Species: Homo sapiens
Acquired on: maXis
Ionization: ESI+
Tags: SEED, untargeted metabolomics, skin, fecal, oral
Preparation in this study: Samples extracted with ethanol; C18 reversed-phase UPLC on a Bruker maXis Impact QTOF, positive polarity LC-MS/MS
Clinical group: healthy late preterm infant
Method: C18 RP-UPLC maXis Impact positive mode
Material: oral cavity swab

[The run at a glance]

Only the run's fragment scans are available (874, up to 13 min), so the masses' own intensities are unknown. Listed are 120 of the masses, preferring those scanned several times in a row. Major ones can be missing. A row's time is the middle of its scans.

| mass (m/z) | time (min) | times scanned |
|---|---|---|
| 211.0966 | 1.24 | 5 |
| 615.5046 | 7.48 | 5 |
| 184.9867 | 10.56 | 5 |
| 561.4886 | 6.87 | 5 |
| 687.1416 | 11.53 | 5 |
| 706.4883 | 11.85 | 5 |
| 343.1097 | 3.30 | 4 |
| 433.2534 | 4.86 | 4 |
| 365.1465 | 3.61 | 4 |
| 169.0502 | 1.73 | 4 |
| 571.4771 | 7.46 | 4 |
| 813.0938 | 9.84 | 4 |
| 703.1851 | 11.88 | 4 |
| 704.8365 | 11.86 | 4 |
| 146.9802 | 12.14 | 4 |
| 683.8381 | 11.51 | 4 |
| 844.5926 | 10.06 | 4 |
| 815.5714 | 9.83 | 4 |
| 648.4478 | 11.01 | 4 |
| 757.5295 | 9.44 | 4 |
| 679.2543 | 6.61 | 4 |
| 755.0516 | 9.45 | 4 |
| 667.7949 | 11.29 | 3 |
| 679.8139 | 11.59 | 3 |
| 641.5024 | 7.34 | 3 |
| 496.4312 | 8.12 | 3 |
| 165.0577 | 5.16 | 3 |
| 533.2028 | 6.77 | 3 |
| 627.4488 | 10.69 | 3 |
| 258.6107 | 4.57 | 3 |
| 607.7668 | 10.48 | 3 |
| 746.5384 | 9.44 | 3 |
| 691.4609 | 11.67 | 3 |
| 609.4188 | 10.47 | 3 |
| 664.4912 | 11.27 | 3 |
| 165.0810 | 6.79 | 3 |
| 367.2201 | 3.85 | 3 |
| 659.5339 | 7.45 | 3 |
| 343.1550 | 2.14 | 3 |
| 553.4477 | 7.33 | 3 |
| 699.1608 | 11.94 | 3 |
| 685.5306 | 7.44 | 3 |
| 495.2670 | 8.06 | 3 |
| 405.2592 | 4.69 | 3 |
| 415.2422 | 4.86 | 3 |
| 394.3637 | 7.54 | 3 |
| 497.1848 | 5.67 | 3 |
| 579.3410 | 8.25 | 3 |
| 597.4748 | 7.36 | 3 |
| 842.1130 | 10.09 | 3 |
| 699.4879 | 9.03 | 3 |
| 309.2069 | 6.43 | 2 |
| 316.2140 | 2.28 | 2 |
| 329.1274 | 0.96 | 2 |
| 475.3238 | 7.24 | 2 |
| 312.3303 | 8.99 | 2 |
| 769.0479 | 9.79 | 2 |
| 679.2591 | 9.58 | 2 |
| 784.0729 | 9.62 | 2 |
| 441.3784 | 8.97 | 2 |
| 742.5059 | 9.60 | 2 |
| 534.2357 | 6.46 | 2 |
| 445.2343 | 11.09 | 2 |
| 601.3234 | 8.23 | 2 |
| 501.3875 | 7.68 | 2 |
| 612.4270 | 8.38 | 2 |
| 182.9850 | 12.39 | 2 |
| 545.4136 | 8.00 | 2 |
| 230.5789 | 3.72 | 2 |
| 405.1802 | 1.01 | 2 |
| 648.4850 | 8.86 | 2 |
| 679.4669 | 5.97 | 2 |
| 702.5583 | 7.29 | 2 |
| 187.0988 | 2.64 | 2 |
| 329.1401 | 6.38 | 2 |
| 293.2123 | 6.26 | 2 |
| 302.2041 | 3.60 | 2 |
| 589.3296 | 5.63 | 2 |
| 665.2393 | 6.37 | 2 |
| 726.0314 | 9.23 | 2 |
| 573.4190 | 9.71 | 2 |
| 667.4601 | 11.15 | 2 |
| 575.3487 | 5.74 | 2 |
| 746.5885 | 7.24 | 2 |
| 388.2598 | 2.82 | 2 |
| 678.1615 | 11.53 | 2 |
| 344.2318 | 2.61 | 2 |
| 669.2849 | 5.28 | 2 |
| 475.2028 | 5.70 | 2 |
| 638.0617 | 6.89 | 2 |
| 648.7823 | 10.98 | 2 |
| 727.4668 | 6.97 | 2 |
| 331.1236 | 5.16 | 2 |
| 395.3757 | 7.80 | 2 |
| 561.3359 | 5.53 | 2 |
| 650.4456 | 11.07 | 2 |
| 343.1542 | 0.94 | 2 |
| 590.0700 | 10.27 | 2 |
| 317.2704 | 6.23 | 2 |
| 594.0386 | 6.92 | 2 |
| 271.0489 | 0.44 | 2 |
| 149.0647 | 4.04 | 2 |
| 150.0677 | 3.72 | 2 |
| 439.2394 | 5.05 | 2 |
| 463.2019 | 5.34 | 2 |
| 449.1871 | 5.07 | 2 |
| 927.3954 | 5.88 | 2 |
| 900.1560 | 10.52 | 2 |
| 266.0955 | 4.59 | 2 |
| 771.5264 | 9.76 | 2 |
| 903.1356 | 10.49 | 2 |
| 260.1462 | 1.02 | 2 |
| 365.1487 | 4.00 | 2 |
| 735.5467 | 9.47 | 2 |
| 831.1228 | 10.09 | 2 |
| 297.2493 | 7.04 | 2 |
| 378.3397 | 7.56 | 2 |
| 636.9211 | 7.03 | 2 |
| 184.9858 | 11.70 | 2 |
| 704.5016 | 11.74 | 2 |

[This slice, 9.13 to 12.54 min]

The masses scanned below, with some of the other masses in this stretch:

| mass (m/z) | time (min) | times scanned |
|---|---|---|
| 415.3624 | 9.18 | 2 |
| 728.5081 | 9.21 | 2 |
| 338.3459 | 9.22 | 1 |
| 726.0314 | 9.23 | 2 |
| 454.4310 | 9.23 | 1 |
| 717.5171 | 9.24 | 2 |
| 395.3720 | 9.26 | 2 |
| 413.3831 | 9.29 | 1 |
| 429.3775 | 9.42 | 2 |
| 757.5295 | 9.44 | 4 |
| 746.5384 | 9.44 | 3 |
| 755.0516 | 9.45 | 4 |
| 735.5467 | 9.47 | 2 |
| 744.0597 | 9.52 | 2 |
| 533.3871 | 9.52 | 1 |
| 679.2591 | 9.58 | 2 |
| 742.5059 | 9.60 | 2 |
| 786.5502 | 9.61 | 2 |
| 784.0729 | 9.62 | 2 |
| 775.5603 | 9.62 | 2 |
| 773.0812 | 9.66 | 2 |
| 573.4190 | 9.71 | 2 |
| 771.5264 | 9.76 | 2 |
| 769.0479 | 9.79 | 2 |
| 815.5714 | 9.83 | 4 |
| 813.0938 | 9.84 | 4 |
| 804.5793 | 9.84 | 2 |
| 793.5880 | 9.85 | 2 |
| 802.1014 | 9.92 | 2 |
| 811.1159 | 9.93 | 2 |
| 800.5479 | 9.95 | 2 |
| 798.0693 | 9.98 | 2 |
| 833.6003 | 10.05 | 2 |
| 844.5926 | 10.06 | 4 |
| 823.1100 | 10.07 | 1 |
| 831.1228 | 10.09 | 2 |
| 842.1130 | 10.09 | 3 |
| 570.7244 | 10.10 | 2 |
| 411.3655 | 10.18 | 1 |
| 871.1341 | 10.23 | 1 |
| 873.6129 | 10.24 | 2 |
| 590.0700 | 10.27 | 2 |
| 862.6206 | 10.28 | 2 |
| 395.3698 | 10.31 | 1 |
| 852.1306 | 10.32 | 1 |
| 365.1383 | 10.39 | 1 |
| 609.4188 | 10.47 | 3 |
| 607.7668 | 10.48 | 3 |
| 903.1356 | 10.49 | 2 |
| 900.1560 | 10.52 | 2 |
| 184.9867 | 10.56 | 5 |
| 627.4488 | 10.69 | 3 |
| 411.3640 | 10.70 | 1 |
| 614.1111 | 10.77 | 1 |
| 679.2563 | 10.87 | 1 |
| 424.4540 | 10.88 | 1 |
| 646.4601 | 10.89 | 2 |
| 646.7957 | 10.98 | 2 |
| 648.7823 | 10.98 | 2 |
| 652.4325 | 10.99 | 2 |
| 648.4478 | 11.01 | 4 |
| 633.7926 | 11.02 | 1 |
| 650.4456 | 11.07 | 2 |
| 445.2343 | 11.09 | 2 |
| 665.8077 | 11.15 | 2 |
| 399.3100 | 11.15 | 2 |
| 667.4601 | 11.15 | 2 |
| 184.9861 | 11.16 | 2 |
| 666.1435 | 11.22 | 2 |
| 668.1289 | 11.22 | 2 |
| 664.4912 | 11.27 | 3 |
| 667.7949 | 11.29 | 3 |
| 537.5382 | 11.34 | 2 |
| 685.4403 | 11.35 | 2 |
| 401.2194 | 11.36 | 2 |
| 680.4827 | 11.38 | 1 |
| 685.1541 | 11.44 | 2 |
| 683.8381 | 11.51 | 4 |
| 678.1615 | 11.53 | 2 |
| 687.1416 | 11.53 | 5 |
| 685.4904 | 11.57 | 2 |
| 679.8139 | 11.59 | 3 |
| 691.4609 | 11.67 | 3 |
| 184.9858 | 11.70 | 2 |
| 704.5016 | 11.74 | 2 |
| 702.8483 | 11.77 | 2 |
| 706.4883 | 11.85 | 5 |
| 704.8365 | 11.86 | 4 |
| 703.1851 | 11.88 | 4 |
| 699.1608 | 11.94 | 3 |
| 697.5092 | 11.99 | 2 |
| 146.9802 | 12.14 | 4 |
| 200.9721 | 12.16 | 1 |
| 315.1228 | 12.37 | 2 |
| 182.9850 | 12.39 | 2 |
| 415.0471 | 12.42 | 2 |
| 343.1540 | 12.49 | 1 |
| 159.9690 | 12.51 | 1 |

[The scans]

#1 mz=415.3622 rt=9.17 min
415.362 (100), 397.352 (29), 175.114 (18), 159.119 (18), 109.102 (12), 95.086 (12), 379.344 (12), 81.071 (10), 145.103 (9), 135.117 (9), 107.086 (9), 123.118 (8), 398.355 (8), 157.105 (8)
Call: Ion formula C28H47O2+; adduct and structure open. This scan alone may not settle the call.

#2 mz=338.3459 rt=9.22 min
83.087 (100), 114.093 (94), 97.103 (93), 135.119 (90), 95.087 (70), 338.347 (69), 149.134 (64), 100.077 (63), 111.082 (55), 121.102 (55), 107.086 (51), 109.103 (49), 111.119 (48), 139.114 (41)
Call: Ranked ion formulas (unconfirmed): C22H44NO+, score 0.76. The first would be C22H43NO as [M+H]+. If C22H44NO+: assigned product ions: 149.134 C11H17+, 139.114 C9H15O+, 135.119 C10H15+, 121.102 C9H13+, 114.093 C6H12NO+, 111.119 C8H15+, 111.082 C7H11O+, 109.103 C8H13+, 107.086 C8H11+, 100.077 C5H10NO+, 97.103 C7H13+, 95.087 C7H11+, 83.087 C6H11+. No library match.

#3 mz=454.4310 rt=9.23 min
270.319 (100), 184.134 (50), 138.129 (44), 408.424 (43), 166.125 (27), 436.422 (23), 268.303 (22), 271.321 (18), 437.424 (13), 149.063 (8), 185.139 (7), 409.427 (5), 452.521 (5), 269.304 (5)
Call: [M+H]+ of C28H55NO3; a weak lead is 10-(octadecylamino)-10-oxodecanoic acid, CCCCCCCCCCCCCCCCCCNC(=O)CCCCCCCCC(=O)O or something close to it. This scan alone may not settle the call.
Annotated peaks: 408.424 C27H54NO+ loss of CH2O2; 270.319 C18H40N+; 268.303 C18H38N+; 184.134 C10H18NO2+; 166.125 C10H16NO+; 138.129 C9H16N+

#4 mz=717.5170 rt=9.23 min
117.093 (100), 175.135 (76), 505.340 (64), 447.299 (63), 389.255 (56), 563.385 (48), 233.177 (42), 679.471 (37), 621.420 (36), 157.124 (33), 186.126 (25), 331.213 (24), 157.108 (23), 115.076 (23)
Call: By mass alone: 117.093 C6H13O2+. Formula: undetermined. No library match.

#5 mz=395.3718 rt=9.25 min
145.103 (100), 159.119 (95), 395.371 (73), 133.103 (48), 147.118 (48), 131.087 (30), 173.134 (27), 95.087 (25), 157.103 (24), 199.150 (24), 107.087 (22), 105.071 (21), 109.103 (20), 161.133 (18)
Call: Tentative composition C29H47+. This scan alone may not settle the call.
Ranked candidates: 0.13 Ikshusterol, CCC(CCC(C)C1CCC2C3C(O)C=C4CC(O)CCC4(C)C3CCC12C)C(C)C as [M+H-2H2O]+; 0.03 Stigmast-4-ene-3,6-diol, CCC(CCC(C)C1CCC2C3CC(O)C4=CC(O)CCC4(C)C3CCC12C)C(C)C as [M+H-2H2O]+; 0.03 CCC(CCC(C)C1CCC2C3C=CC4=CC=CCC4(C)C3CCC12C)C(C)C as [M+H]+; 0.81 other
Annotated peaks: 395.371 C29H47+ (precursor); 199.150 C15H19+; 173.134 C13H17+; 161.133 C12H17+; 159.119 C12H15+; 157.103 C12H13+; 147.118 C11H15+; 145.103 C11H13+; 133.103 C10H13+; 131.087 C10H11+; 109.103 C8H13+; 107.087 C8H11+; 105.071 C8H9+; 95.087 C7H11+

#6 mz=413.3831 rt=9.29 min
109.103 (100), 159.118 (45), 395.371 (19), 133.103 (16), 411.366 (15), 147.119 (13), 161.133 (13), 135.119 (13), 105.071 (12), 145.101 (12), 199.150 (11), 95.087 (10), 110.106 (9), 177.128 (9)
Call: Ion formula C29H49O+; adduct and structure open. This scan alone may not settle the call.
Annotated peaks: 395.371 C29H47+ loss of H2O; 199.150 C15H19+; 177.128 C12H17O+; 161.133 C12H17+; 159.118 C12H15+; 147.119 C11H15+; 145.101 C11H13+; 135.119 C10H15+; 133.103 C10H13+; 109.103 C8H13+; 105.071 C8H9+; 95.087 C7H11+

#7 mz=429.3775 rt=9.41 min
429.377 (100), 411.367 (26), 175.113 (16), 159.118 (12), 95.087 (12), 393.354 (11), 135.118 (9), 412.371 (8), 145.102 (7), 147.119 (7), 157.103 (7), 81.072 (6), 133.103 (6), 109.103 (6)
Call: [M+H]+ of C29H48O2; a weak lead is CCC(CCC(C)C1CCC2C3C(=O)C=C4CC(O)CCC4(C)C3CCC12C)C(C)C or something close to it. Likely class: Steroids and steroid derivatives.
Ranked candidates for C29H48O2 [M+H]+: 0.24 CCC(CCC(C)C1CCC2C3C(=O)C=C4CC(O)CCC4(C)C3CCC12C)C(C)C; 0.10 6alpha-hydroxystigmast-4-en-3-one, CCC(CCC(C)C1CCC2C3CC(O)C4=CC(=O)CCC4(C)C3CCC12C)C(C)C; 0.05 CCC(CCC(C)C1CCC2C3C(C=O)=C4CC(O)CCC4(C)C3CCC12C)C(C)C; 0.61 other
Annotated peaks: 429.377 C29H49O2+ (precursor); 411.367 C29H47O+ loss of H2O; 393.354 C29H45+ loss of 2 H2O; 175.113 C12H15O+; 159.118 C12H15+; 157.103 C12H13+; 147.119 C11H15+; 145.102 C11H13+; 135.118 C10H15+; 133.103 C10H13+; 109.103 C8H13+; 95.087 C7H11+; 81.072 C6H9+

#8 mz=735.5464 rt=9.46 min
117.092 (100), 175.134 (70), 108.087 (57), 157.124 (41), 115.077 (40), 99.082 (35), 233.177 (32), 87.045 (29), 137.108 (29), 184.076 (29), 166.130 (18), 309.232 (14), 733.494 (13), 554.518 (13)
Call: Tentative composition C42H76N2O6P+. This scan alone may not settle the call.
Annotated peaks: 157.124 C9H17O2+; 117.092 C6H13O2+; 115.077 C6H11O2+; 99.082 C6H11O+; 87.045 C4H7O2+

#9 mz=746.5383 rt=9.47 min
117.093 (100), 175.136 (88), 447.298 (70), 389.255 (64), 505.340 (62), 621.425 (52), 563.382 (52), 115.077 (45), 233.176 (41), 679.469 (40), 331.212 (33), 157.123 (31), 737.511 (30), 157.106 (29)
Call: By mass alone: 115.077 C6H11O2+. Ranked ion formulas (unconfirmed): C40H76NO11+, score 0.15. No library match.

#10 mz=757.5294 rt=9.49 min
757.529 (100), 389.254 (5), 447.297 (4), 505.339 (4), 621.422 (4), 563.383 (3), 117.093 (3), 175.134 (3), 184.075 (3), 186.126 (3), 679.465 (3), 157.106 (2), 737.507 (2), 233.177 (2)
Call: Tentative composition C42H75N2NaO6P+. Another ion of the same compound would help confirm this.
Annotated peaks: 757.529 C42H75N2NaO6P+ (precursor); 186.126 C11H17NNa+; 117.093 C6H13O2+

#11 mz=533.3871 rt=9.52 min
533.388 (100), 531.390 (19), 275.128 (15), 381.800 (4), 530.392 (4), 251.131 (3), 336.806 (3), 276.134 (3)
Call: Tentative composition C30H54NaO6+. Another ion of the same compound would help confirm this.

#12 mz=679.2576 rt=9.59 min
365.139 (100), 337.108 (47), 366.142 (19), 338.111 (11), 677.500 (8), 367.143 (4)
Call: Ranked ion formulas (unconfirmed): C33H43O15+, score 0.35. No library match.

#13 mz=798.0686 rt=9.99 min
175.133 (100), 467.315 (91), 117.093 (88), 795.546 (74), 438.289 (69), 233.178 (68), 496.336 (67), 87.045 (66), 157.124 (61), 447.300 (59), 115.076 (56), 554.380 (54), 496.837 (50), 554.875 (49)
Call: By mass alone: 117.093 C6H13O2+, 87.045 C4H7O2+. Formula: undetermined. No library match.

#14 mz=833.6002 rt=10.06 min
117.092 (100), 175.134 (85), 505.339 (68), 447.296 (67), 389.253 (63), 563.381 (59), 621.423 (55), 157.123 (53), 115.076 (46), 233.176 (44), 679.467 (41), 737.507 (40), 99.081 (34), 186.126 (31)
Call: Formula: undetermined. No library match.

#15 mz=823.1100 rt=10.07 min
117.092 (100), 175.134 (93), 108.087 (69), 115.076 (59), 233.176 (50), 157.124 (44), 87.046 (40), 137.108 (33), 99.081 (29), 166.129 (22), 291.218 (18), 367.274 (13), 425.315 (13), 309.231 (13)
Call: By mass alone: 137.108 C8H13N2+, 87.046 C4H7O2+. Formula: undetermined. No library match.

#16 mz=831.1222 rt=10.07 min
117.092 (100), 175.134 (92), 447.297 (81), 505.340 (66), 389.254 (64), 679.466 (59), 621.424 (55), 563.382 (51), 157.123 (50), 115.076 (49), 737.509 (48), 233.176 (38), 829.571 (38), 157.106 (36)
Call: Formula: undetermined. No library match.

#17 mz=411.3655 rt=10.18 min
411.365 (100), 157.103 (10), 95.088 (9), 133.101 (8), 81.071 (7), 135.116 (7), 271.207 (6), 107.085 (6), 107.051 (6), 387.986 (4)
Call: Ion C29H47O+, likely [M+H]+ of C29H46O; structure open. Likely class: Steroids and steroid derivatives.
Annotated peaks: 411.365 C29H47O+ (precursor); 271.207 C19H27O+; 157.103 C12H13+; 135.116 C10H15+; 133.101 C10H13+; 107.085 C8H11+; 95.088 C7H11+; 81.071 C6H9+

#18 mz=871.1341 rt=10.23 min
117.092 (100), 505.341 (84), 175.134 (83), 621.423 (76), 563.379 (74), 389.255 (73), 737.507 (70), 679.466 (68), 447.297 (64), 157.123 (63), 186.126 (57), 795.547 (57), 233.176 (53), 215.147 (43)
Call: Formula: undetermined. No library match.

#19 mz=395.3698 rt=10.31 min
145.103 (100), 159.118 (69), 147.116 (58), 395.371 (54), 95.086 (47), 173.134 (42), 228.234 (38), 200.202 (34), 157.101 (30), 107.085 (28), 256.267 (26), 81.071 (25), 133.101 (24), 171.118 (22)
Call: Ion C29H47+, likely [M+H-2H2O]+ of C29H50O2; structure open. This scan alone may not settle the call.
Annotated peaks: 395.371 C29H47+ (precursor); 173.134 C13H17+; 171.118 C13H15+; 159.118 C12H15+; 157.101 C12H13+; 147.116 C11H15+; 145.103 C11H13+; 133.101 C10H13+; 107.085 C8H11+; 95.086 C7H11+; 81.071 C6H9+

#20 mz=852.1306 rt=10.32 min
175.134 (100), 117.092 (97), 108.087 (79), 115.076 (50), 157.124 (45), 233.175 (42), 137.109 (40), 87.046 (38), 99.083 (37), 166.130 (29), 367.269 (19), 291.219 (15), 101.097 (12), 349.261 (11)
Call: By mass alone: 137.109 C8H13N2+, 87.046 C4H7O2+. Formula: undetermined. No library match.

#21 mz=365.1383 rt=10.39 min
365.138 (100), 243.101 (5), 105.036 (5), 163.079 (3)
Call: Tentative composition C20H22NaO5+. This scan alone may not settle the call.

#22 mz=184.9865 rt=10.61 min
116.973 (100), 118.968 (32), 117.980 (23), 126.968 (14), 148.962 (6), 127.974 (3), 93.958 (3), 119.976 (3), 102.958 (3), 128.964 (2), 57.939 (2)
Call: Likely inorganic or metal-containing ion.

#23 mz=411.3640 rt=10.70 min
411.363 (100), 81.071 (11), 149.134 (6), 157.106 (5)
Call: Ion formula C29H47O+; adduct and structure open. Likely class: Steroids and steroid derivatives. This scan alone may not settle the call.
Annotated peaks: 411.363 C29H47O+ (precursor); 149.134 C11H17+; 81.071 C6H9+

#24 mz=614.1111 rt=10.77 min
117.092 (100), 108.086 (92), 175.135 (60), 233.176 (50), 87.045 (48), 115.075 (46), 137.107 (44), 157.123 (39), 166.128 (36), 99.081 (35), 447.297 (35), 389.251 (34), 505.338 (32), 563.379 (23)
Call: By mass alone: 87.045 C4H7O2+. Formula: undetermined. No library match.

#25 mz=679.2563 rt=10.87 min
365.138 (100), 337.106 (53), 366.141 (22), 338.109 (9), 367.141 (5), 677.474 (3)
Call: Ranked ion formulas (unconfirmed): C33H43O15+, score 0.16; C28H43N2O17+, score 0.08. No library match.

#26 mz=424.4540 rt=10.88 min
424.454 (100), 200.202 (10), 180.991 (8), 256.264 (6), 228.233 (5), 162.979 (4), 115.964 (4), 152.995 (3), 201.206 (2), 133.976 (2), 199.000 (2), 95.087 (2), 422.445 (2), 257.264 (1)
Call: Ion formula C28H58NO+; adduct and structure open. This scan alone may not settle the call.

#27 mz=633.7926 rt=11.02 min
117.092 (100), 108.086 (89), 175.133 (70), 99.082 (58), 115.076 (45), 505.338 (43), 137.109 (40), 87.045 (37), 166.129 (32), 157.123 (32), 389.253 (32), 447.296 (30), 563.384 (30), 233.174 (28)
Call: By mass alone: 137.109 C8H13N2+, 87.045 C4H7O2+. Formula: undetermined. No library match.

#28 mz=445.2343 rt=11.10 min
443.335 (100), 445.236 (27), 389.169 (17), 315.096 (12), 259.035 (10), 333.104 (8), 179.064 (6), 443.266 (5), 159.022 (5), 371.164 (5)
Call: Tentative composition C20H39NaO7P+. Much of the strong signal is not assigned to this ion.

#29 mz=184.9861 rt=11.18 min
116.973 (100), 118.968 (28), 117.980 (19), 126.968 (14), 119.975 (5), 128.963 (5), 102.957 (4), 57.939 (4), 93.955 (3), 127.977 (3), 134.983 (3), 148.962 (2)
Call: Likely inorganic or metal-containing ion.

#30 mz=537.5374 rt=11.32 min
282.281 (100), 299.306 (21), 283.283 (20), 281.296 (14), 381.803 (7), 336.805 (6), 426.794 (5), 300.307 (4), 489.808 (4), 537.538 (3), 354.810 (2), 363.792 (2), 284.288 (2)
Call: [M+H]+ of C34H68N2O2; a weak lead is N-[2-(hexadecanoylamino)ethyl]hexadecanamide, CCCCCCCCCCCCCCCC(=O)NCCNC(=O)CCCCCCCCCCCCCCC or something close to it.
Annotated peaks: 537.538 C34H69N2O2+ (precursor); 299.306 C18H39N2O+; 282.281 C18H36NO+; 281.296 C18H37N2+

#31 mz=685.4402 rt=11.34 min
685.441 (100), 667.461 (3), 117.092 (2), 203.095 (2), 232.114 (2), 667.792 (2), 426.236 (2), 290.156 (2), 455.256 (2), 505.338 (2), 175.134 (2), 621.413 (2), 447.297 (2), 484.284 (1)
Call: Ion formula C42H63NaO4P+; adduct and structure open. Another ion of the same compound would help confirm this.

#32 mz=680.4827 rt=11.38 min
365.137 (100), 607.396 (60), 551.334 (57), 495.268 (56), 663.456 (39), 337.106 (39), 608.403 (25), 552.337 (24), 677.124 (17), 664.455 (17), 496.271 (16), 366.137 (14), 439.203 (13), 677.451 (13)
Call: Tentative composition C42H67NO4P+. Likely class: Organic phosphoric acids and derivatives. This scan alone may not settle the call.
Annotated peaks: 664.455 C41H63NO4P+ loss of CH4; 663.456 C42H64O4P+ loss of NH3; 607.396 C38H56O4P+ loss of C4H11N; 551.334 C34H48O4P+; 495.268 C30H40O4P+; 439.203 C26H32O4P+

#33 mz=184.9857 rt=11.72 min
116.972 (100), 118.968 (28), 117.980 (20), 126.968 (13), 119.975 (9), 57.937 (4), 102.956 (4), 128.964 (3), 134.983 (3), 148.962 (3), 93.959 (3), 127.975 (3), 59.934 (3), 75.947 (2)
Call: Likely inorganic or metal-containing ion.

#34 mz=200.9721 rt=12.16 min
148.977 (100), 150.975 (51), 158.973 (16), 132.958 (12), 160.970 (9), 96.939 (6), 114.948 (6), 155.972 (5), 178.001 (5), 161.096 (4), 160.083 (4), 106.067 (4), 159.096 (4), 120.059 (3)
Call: Likely inorganic or metal-containing ion.

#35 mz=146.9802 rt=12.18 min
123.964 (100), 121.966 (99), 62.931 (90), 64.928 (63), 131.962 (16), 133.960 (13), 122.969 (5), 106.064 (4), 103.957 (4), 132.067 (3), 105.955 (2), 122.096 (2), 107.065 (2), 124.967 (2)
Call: Likely inorganic or metal-containing ion.

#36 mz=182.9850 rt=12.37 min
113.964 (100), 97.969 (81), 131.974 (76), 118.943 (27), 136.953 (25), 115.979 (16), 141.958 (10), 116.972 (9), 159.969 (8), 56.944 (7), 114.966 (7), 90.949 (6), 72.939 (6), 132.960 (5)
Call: Likely inorganic or metal-containing ion.

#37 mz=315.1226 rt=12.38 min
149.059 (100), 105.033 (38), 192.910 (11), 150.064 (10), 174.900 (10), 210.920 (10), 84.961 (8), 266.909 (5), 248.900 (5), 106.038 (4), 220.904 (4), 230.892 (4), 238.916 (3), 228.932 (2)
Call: Tentatively Diethylene glycol dibenzoate, O=C(OCCOCCOC(=O)c1ccccc1)c1ccccc1 (C18H18O5, [M+H]+). This scan alone may not settle the call.
Ranked candidates for C18H18O5 [M+H]+: 0.57 Diethylene glycol dibenzoate, O=C(OCCOCCOC(=O)c1ccccc1)c1ccccc1; 0.43 other
Annotated peaks: 149.059 C9H9O2+; 105.033 C7H5O+

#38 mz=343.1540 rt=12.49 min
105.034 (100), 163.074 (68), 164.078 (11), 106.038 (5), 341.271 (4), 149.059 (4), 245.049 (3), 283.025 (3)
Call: Tentatively Di(propylene glycol) dibenzoate, CC(COCC(C)OC(=O)c1ccccc1)OC(=O)c1ccccc1 (C20H22O5, [M+H]+).
Ranked candidates for C20H22O5 [M+H]+: 0.60 Di(propylene glycol) dibenzoate, CC(COCC(C)OC(=O)c1ccccc1)OC(=O)c1ccccc1; 0.11 2-(2-benzoyloxypropoxy)propyl benzoate, CC(COC(=O)c1ccccc1)OCC(C)OC(=O)c1ccccc1; 0.10 3-(3-benzoyloxypropoxy)propyl benzoate, O=C(OCCCOCCCOC(=O)c1ccccc1)c1ccccc1; 0.09 2-(1-benzoyloxypropan-2-yloxy)propyl benzoate, CC(COC(=O)c1ccccc1)OC(C)COC(=O)c1ccccc1; 0.10 other
Annotated peaks: 163.074 C10H11O2+; 105.034 C7H5O+

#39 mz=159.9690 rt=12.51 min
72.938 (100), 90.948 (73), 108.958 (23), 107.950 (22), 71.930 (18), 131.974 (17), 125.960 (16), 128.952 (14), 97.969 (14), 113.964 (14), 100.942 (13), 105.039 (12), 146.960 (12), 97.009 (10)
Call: Likely inorganic or metal-containing ion.

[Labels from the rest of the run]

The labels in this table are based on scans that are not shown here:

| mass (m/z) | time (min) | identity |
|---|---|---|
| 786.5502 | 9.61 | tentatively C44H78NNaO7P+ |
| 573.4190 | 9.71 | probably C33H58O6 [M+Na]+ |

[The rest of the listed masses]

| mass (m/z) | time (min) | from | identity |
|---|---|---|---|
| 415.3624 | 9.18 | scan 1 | probably C28H47O2+ |
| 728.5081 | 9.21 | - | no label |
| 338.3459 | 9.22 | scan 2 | no label |
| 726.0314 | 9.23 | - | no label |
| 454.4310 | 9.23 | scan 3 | tentatively 10-(octadecylamino)-10-oxodecanoic acid or an isomer, C28H55NO3 [M+H]+, usually a lab contaminant |
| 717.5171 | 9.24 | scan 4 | no label |
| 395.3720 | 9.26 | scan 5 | tentatively C29H47+ |
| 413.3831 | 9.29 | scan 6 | probably C29H49O+ |
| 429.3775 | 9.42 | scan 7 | tentatively CCC(CCC(C)C1CCC2C3C(=O)C=C4CC(O)CCC4(C)C3CCC12C)C(C)C or an isomer, C29H48O2 [M+H]+ |
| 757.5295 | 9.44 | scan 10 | tentatively C42H75N2NaO6P+ |
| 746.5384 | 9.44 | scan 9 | no label |
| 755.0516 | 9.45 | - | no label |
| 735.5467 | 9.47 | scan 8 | tentatively C42H76N2O6P+ |
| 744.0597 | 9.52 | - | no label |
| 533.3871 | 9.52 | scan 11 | tentatively C30H54NaO6+ |
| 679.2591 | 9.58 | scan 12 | no label |
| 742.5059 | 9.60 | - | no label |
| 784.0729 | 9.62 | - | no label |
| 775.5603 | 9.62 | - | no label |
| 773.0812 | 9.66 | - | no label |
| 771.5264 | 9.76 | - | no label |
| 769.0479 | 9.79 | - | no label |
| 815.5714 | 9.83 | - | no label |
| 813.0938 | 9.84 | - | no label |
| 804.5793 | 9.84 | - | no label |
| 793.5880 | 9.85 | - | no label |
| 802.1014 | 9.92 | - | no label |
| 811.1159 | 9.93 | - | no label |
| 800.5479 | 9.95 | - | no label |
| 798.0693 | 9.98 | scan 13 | no label |
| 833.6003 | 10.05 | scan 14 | no label |
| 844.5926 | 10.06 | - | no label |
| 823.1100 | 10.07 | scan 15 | no label |
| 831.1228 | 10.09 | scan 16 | no label |
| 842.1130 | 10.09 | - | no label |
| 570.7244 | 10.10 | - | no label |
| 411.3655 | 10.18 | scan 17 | probably C29H46O [M+H]+ |
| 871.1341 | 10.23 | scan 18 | no label |
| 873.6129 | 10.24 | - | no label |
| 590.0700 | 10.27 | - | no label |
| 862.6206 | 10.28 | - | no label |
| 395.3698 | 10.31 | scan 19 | probably C29H50O2 [M+H-2H2O]+ |
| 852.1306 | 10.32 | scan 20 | no label |
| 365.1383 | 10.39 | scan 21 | tentatively C20H22NaO5+ |
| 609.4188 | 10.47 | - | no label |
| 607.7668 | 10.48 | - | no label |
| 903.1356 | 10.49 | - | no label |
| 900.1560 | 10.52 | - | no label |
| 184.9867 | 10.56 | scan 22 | probably an inorganic or metal-containing ion |
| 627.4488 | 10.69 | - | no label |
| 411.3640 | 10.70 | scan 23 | probably C29H47O+ |
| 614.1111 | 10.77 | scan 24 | no label |
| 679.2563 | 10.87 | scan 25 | no label |
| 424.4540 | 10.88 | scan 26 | probably C28H58NO+ |
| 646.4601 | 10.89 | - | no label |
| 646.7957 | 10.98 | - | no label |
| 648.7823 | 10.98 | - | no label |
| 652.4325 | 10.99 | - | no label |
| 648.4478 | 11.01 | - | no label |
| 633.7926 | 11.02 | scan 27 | no label |
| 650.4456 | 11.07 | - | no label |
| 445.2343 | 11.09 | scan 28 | tentatively C20H39NaO7P+ (the spectrum may be mixed) |
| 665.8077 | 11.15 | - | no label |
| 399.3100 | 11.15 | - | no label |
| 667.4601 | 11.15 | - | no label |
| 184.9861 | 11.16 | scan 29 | probably an inorganic or metal-containing ion |
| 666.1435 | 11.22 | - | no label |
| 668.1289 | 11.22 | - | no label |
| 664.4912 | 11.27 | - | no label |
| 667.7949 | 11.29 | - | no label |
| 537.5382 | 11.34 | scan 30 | tentatively N-[2-(hexadecanoylamino)ethyl]hexadecanamide or an isomer, C34H68N2O2 [M+H]+, usually a lab contaminant |
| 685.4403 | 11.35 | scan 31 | probably C42H63NaO4P+ |
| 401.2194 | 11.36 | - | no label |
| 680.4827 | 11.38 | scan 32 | tentatively C42H67NO4P+ |
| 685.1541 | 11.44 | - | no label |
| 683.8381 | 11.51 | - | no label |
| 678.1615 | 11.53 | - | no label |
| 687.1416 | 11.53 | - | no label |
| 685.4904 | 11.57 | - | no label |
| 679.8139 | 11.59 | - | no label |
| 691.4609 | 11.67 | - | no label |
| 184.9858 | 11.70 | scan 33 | probably an inorganic or metal-containing ion |
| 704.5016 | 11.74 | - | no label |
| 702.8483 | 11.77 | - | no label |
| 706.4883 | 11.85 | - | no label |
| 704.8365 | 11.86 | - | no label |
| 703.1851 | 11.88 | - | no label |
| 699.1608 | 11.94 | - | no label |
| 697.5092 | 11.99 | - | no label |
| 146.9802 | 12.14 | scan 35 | probably an inorganic or metal-containing ion |
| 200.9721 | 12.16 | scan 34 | probably an inorganic or metal-containing ion |
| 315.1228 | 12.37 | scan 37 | tentatively Diethylene glycol dibenzoate, C18H18O5 [M+H]+, usually a lab contaminant |
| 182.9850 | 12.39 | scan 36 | probably an inorganic or metal-containing ion |
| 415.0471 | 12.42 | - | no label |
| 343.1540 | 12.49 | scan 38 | tentatively Di(propylene glycol) dibenzoate, C20H22O5 [M+H]+, usually a lab contaminant |
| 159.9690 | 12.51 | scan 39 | probably an inorganic or metal-containing ion |